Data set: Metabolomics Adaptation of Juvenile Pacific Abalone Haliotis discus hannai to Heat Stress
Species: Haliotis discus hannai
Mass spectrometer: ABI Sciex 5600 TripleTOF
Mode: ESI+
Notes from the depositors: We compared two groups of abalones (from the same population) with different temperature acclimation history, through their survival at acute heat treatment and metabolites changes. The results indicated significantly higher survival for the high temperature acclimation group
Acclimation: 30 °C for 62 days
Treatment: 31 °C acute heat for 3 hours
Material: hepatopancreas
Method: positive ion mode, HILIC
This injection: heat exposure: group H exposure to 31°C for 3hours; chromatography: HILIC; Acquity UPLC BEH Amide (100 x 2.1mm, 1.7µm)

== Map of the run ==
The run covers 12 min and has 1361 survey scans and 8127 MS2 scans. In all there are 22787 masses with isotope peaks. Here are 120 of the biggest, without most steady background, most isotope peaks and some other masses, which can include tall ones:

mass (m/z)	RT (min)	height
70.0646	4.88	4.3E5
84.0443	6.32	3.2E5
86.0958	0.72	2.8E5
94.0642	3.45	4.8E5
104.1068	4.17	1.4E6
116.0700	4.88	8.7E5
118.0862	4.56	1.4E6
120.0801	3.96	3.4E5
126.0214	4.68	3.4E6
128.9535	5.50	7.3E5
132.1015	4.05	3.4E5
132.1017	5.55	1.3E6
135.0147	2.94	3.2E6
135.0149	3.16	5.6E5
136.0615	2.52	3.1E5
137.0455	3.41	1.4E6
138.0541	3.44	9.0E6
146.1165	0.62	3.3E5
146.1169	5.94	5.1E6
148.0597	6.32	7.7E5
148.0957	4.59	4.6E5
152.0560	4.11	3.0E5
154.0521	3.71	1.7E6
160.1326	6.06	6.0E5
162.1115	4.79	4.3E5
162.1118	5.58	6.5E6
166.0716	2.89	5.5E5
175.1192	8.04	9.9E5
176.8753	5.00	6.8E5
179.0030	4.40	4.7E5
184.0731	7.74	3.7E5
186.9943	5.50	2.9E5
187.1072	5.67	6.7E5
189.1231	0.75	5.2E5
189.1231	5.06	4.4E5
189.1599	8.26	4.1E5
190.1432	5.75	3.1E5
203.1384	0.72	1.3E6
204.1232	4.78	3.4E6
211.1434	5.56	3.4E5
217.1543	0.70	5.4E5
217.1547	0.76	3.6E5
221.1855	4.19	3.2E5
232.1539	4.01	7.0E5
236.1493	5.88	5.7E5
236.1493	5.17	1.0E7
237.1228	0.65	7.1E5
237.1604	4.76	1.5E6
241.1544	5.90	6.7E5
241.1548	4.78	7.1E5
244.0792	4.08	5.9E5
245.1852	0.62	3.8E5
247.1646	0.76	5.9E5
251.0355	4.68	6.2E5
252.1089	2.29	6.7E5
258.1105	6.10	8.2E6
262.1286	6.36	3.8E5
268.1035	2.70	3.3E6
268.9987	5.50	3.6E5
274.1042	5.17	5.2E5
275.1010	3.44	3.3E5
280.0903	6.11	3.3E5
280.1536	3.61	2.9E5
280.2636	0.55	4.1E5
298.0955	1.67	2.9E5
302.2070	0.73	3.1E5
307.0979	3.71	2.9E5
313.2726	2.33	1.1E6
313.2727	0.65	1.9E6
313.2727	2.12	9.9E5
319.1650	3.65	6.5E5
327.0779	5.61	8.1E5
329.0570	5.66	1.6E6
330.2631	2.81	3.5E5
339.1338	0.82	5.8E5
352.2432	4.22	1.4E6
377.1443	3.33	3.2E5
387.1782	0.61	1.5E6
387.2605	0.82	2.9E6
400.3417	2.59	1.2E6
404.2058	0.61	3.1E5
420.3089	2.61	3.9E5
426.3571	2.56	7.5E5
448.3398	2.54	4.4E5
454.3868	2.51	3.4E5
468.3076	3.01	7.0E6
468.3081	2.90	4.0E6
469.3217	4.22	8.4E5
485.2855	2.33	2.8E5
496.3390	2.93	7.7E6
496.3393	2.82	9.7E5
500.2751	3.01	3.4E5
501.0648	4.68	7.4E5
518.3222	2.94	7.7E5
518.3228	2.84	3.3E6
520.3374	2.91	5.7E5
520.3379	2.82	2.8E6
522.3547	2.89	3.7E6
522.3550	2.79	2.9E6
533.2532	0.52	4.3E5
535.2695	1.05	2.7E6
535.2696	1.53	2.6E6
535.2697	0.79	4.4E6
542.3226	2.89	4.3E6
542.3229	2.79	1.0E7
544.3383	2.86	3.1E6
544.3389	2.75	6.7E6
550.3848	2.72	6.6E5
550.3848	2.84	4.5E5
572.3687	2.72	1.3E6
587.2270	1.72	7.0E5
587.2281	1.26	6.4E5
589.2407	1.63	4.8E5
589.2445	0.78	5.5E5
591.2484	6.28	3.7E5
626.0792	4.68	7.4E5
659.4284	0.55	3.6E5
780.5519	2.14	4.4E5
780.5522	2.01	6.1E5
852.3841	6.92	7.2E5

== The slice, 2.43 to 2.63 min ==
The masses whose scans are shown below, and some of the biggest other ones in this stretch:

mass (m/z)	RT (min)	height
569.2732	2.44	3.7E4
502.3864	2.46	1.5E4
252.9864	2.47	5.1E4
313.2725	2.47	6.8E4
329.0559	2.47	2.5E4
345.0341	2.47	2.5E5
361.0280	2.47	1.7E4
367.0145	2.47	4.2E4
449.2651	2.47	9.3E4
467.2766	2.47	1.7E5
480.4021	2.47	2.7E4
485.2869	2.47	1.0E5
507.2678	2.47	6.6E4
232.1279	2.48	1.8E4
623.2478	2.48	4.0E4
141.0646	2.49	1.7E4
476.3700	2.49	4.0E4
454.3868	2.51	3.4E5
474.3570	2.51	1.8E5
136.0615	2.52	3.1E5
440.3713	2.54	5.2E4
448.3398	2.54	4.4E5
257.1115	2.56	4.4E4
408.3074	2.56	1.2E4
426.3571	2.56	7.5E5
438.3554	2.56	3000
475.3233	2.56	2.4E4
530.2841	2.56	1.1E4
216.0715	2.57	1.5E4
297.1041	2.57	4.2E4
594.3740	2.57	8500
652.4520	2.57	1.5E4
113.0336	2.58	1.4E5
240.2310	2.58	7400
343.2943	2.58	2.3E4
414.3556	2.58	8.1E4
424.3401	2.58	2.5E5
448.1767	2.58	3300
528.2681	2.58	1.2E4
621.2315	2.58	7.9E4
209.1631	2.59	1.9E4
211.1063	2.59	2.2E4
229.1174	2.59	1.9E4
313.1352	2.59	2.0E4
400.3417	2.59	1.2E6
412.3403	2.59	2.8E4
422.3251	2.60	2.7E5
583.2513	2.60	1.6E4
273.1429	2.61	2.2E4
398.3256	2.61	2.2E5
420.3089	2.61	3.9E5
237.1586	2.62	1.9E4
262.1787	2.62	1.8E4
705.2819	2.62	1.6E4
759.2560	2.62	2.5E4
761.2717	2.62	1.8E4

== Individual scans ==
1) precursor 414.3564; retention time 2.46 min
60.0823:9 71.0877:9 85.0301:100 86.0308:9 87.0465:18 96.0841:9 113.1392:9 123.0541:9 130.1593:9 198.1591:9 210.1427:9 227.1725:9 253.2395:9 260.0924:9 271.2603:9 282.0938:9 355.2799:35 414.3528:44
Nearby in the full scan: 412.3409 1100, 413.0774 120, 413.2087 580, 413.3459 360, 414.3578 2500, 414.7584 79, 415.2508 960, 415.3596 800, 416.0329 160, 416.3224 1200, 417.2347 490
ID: Ion formula C24H48NO4+; adduct and structure open. Class: Fatty Acyls. A better scan would help confirm this.
Fragment ions: 60.0823 C3H10N+; 71.0877 C5H11+; 85.0301 C4H5O2+; 130.1593 C8H20N+

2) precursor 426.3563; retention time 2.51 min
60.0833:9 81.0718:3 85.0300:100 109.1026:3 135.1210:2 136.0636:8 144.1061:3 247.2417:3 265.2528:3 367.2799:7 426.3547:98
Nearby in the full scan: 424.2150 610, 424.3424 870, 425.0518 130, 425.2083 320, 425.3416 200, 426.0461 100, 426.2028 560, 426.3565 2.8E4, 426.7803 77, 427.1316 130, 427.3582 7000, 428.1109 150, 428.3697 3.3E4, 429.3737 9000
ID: C25H47NO4, seen as [M+H]+: CAR 18:1. (acylcarnitine).
Fragment ions: 85.0300 C4H5O2+; 109.1026 C8H13+; 247.2417 C18H31+ (C7H17NO4 lost); 265.2528 C18H33O+ (C7H15NO3 lost)

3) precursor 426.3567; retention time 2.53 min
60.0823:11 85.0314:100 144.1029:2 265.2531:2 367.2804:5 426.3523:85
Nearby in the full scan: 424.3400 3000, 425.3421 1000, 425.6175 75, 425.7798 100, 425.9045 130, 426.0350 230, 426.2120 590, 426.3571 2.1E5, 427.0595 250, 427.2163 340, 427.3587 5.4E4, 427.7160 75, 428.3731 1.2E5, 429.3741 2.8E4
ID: CAR 18:1, C25H47NO4, [M+H]+ (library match).
Fragment ions: 144.1029 C7H14NO2+; 265.2531 C18H33O+ (C7H15NO3 lost)

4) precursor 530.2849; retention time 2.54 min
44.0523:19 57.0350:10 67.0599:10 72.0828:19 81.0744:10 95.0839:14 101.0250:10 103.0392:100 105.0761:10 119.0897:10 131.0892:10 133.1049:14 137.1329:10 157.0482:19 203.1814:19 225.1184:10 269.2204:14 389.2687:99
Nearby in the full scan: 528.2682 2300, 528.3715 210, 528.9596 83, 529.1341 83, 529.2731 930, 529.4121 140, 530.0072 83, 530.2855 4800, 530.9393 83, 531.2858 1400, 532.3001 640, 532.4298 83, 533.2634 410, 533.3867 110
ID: Ion formula probably C26H45NO8P+.
Fragment ions: 57.0350 C3H5O+; 72.0828 C4H10N+; 101.0250 C4H5O3+; 103.0392 C4H7O3+; 137.1329 C10H17+; 203.1814 C15H23+; 389.2687 C24H37O4+ (C2H8NO4P lost)

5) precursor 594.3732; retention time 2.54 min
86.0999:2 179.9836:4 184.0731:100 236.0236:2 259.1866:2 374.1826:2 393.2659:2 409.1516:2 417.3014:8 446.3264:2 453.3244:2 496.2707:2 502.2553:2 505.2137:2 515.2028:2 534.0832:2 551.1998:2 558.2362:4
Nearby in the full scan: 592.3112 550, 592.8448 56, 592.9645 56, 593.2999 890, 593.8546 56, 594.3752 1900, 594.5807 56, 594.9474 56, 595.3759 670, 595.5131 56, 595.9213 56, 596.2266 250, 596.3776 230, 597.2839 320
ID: Probably PC 21:1;O, C29H56NO9P, as [M+H]+.
Fragment ions: 184.0731 C5H15NO4P+; 417.3014 C26H41O4+

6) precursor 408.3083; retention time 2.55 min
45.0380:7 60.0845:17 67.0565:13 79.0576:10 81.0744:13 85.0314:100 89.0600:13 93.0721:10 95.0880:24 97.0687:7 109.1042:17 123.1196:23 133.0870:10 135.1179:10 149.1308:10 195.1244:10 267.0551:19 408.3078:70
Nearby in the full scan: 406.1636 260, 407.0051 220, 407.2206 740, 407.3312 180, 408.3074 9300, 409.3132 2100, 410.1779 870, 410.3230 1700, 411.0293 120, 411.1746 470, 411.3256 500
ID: Small ions: 135.1179 C10H15+, 93.0721 C7H9+, 89.0600 C4H9O2+.

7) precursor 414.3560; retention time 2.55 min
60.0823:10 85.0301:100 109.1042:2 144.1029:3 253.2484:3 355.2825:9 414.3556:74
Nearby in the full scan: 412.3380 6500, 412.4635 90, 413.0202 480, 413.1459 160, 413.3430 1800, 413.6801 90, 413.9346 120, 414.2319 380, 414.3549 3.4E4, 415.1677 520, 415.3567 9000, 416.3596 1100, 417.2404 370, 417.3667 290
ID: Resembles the [M]+ spectrum of CAR 16:0 (m/z 400.3421); the precursor differs by +CH2. That gives C24H48NO4+. Probably one more CH2 (methylated form or homolog); the site is not known.
Fragment ions: 60.0823 C3H10N+; 85.0301 C4H5O2+; 144.1029 C7H14NO2+

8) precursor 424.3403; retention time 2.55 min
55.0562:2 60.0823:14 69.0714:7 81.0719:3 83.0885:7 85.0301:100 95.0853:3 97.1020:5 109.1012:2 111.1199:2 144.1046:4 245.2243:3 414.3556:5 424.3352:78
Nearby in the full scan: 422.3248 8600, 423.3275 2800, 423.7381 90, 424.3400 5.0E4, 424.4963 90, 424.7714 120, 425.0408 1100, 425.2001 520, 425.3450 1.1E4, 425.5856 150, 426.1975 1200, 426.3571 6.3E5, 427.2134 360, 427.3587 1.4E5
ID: Lipid CAR 18:2 (C25H45NO4, [M+H]+), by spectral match. The chain is known only by its carbons and double bonds.
Fragment ions: 55.0562 C4H7+; 60.0823 C3H10N+; 69.0714 C5H9+; 81.0719 C6H9+; 85.0301 C4H5O2+; 95.0853 C7H11+; 97.1020 C7H13+; 109.1012 C8H13+; 144.1046 C7H14NO2+

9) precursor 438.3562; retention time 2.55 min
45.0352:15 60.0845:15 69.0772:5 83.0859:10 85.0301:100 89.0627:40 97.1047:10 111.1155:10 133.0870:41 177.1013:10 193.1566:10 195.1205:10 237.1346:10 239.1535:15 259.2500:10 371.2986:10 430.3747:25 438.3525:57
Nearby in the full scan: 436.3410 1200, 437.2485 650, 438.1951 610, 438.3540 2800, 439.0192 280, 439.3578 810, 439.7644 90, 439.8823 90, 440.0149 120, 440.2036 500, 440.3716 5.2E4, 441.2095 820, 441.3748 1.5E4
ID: Small ions: 85.0301 C4H5O2+, 83.0859 C6H11+, 45.0352 C2H5O+.

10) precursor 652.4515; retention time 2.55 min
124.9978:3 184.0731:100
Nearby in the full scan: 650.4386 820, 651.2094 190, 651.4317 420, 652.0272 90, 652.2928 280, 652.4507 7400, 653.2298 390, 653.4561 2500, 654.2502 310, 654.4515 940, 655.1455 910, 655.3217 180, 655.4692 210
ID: Ion formula C33H67NO9P+; adduct and structure open.
Fragment ions: 184.0731 C5H15NO4P+

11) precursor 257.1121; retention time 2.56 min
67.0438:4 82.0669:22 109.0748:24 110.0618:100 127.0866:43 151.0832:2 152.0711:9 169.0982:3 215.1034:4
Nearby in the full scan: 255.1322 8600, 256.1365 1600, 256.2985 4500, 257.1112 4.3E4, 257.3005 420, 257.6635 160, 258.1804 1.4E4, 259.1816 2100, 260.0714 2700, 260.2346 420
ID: Ion formula C11H17N2O5+; adduct and structure open.
Fragment ions: 82.0669 C5H8N+ (C6H9NO5 lost); 110.0618 C6H8NO+ (C5H9NO4 lost); 127.0866 C6H11N2O+ (C5H6O4 lost); 152.0711 C8H10NO2+ (C3H7NO3 lost); 215.1034 C9H15N2O4+ (C2H2O lost)

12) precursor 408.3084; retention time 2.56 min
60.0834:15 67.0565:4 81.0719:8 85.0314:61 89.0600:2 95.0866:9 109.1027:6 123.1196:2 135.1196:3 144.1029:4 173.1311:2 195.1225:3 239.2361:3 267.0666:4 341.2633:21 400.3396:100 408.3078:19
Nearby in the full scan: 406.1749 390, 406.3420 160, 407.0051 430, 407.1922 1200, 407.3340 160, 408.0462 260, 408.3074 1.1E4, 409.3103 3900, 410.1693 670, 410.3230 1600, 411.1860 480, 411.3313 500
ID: Ion formula probably C24H42NO4+. Some main peaks are unassigned, so the spectrum may be mixed.

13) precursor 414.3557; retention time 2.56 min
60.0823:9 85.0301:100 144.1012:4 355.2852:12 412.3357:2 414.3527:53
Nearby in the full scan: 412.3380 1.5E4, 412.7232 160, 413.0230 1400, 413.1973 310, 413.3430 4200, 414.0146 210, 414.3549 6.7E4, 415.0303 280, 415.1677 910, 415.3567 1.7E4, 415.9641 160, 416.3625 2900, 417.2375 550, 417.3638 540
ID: Level 3: CAR 17:0 | C24H47NO4 | [M+H]+.
Fragment ions: 60.0823 C3H10N+; 85.0301 C4H5O2+; 355.2852 C21H39O4+ (C3H9N lost)

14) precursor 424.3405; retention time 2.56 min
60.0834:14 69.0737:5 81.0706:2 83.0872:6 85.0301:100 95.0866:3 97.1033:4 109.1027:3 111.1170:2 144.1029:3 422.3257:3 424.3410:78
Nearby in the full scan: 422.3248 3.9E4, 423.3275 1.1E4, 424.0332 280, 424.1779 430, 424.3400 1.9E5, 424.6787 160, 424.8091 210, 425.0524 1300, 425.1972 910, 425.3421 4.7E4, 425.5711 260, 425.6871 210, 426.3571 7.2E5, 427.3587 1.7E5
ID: CAR 18:2, C25H45NO4, [M+H]+ (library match). The chain is known only by its carbons and double bonds. Compound class: acylcarnitine.
Fragment ions: 81.0706 C6H9+; 83.0872 C6H11+; 85.0301 C4H5O2+; 95.0866 C7H11+; 97.1033 C7H13+; 109.1027 C8H13+; 111.1170 C8H15+; 144.1029 C7H14NO2+; 424.3410 precursor

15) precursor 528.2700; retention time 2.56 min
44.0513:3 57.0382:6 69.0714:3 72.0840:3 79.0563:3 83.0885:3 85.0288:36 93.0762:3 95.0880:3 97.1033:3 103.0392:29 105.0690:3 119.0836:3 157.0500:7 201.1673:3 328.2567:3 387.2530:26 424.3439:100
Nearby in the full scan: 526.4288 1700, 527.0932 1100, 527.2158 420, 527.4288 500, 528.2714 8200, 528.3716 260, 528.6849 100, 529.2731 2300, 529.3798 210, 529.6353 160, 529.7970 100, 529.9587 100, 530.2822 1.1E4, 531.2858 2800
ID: Precursor loses C2H8NO4P to 387.2530. Small ions: 103.0392 C4H7O3+.

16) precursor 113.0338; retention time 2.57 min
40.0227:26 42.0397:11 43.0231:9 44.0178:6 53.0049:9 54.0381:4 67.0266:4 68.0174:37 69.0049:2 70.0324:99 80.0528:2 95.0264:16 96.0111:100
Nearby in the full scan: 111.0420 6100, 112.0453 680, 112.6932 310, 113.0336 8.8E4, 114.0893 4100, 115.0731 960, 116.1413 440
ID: Ion formula probably C4H5N2O2+. The call may need more than this one scan. Some main peaks are unassigned, so the spectrum may be mixed.

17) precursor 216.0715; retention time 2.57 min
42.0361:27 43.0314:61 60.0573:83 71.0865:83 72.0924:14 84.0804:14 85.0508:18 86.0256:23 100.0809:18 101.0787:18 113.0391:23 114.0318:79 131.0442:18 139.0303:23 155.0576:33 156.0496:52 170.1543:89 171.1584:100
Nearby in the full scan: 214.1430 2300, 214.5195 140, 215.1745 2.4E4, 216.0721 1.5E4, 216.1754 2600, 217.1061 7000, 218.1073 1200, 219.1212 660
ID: Small ions: 86.0256 C3H4NO2+, 71.0865 C5H11+.

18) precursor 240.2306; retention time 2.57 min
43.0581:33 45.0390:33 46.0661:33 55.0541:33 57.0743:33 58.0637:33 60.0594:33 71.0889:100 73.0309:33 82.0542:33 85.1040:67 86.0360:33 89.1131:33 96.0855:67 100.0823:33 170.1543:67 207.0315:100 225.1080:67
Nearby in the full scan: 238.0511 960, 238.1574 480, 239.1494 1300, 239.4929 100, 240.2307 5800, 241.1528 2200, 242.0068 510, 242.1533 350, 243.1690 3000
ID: Ion formula probably C15H30NO+. May be an in-source fragment. Some main peaks are unassigned, so the spectrum may be mixed.

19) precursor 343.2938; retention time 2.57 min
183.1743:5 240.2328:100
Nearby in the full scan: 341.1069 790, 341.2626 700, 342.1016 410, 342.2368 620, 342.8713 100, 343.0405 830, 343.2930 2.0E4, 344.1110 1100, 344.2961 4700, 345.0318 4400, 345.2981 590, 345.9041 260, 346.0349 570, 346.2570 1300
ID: Ion formula C19H39N2O3+; adduct and structure open. Class: Carboxylic acids and derivatives.
Fragment ions: 183.1743 C12H23O+ (C7H16N2O2 lost); 240.2328 C15H30NO+ (C4H9NO2 lost)

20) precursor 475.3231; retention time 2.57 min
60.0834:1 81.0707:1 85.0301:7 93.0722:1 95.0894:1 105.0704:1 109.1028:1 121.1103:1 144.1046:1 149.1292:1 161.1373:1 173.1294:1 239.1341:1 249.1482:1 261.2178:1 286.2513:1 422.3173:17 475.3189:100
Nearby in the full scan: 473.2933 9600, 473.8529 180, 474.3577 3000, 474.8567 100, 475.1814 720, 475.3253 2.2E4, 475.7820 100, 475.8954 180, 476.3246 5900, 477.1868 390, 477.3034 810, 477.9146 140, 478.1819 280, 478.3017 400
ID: Small ions: 144.1046 C7H14NO2+, 109.1028 C8H13+, 85.0301 C4H5O2+, 81.0707 C6H9+.

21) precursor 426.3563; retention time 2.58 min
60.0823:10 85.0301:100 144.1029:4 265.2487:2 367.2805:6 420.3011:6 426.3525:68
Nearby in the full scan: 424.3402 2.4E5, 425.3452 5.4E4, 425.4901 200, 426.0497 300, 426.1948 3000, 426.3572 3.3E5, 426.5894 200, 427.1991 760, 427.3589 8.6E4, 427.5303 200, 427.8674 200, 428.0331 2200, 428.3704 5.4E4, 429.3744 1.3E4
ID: [M+H]+ of CAR 18:1, C25H47NO4; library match, given at the level the spectrum supports. Belongs to acylcarnitine.
Fragment ions: 60.0823 C3H10N+; 85.0301 C4H5O2+; 144.1029 C7H14NO2+

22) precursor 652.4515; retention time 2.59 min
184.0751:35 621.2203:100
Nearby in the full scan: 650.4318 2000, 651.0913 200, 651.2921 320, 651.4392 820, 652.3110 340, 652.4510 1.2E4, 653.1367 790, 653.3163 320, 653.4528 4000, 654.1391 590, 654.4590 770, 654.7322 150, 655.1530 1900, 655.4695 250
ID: Ion formula probably C33H67NO9P+. Some main peaks are unassigned, so the spectrum may be mixed.

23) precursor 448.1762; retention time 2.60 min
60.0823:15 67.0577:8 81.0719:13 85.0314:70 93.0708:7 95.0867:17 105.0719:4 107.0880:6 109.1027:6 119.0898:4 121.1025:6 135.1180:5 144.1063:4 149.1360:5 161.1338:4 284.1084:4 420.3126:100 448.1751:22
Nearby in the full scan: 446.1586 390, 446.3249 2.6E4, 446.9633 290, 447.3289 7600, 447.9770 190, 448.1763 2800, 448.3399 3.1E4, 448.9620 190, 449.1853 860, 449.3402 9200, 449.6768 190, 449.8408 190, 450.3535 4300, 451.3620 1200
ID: Small ions: 121.1025 C9H13+, 109.1027 C8H13+, 95.0867 C7H11+, 93.0708 C7H9+, 81.0719 C6H9+, 60.0823 C3H10N+. The spectrum may be mixed.

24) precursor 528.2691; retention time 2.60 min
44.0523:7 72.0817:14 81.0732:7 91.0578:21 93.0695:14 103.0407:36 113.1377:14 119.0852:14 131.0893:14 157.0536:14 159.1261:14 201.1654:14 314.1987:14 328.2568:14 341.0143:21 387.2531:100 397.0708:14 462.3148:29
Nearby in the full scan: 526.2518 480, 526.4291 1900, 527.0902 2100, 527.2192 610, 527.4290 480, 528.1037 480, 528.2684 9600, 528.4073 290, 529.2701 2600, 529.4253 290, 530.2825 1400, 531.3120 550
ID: Precursor loses C2H8NO4P to 387.2531. Small ions: 72.0817 C4H10N+.

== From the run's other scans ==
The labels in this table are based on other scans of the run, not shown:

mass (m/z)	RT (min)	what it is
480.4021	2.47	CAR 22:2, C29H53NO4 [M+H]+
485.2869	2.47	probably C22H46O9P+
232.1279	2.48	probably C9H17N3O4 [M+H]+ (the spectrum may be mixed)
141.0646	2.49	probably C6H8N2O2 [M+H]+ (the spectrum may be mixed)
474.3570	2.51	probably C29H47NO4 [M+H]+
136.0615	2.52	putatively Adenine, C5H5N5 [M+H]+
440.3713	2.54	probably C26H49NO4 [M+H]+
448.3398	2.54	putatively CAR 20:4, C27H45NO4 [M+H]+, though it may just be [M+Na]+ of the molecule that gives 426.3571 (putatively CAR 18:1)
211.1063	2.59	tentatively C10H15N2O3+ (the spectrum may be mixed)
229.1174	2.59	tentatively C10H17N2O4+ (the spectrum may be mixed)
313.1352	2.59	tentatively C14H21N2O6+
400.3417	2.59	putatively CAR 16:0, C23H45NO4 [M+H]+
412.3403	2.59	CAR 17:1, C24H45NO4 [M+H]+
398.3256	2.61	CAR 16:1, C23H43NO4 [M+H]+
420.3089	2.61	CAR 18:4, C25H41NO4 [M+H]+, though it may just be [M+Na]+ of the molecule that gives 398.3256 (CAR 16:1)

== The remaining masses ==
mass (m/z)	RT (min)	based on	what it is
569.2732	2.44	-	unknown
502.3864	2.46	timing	probably [M+Na]+ of the molecule that gives 480.4021 (CAR 22:2)
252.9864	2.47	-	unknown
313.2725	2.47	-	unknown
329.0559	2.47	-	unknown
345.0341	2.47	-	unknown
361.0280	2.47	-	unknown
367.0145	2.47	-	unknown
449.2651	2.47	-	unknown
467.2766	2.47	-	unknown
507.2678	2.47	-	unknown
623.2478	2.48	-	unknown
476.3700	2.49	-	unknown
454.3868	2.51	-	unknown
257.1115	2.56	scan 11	C11H17N2O5+
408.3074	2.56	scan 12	tentatively C24H42NO4+ (the spectrum may be mixed)
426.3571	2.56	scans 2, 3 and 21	putatively CAR 18:1, C25H47NO4 [M+H]+
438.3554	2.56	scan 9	unknown
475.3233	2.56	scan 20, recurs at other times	unknown (perhaps background, or a peak's tail)
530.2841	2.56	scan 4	tentatively C26H45NO8P+
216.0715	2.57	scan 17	unknown
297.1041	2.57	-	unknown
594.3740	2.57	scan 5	likely PC 21:1;O, C29H56NO9P [M+H]+
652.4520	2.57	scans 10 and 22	C33H67NO9P+
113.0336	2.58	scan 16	tentatively C4H5N2O2+ (the spectrum may be mixed)
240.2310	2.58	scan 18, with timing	C15H30NO+, probably an in-source fragment of the molecule that gives 343.2943 (C19H39N2O3+)
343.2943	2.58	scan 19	C19H39N2O3+
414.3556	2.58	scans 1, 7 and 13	CAR 17:0, C24H47NO4 [M+H]+
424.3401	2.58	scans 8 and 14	putatively CAR 18:2, C25H45NO4 [M+H]+
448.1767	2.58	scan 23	unknown
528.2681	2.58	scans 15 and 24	unknown
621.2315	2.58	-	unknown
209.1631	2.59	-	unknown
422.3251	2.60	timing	probably [M+Na]+ of the molecule that gives 400.3417 (putatively CAR 16:0)
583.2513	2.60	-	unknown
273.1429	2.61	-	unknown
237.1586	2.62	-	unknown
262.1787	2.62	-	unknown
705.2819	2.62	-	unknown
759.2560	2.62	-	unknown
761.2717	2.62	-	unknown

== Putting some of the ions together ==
- At 2.47 min, 2 masses probably come from one molecule, CAR 22:2 (C29H53NO4): 480.4021 [M+H]+ and 502.3864 [M+Na]+.
- At 2.59 min, 2 masses probably come from one molecule, putatively CAR 16:0 (C23H45NO4): 400.3417 [M+H]+ and 422.3251 [M+Na]+.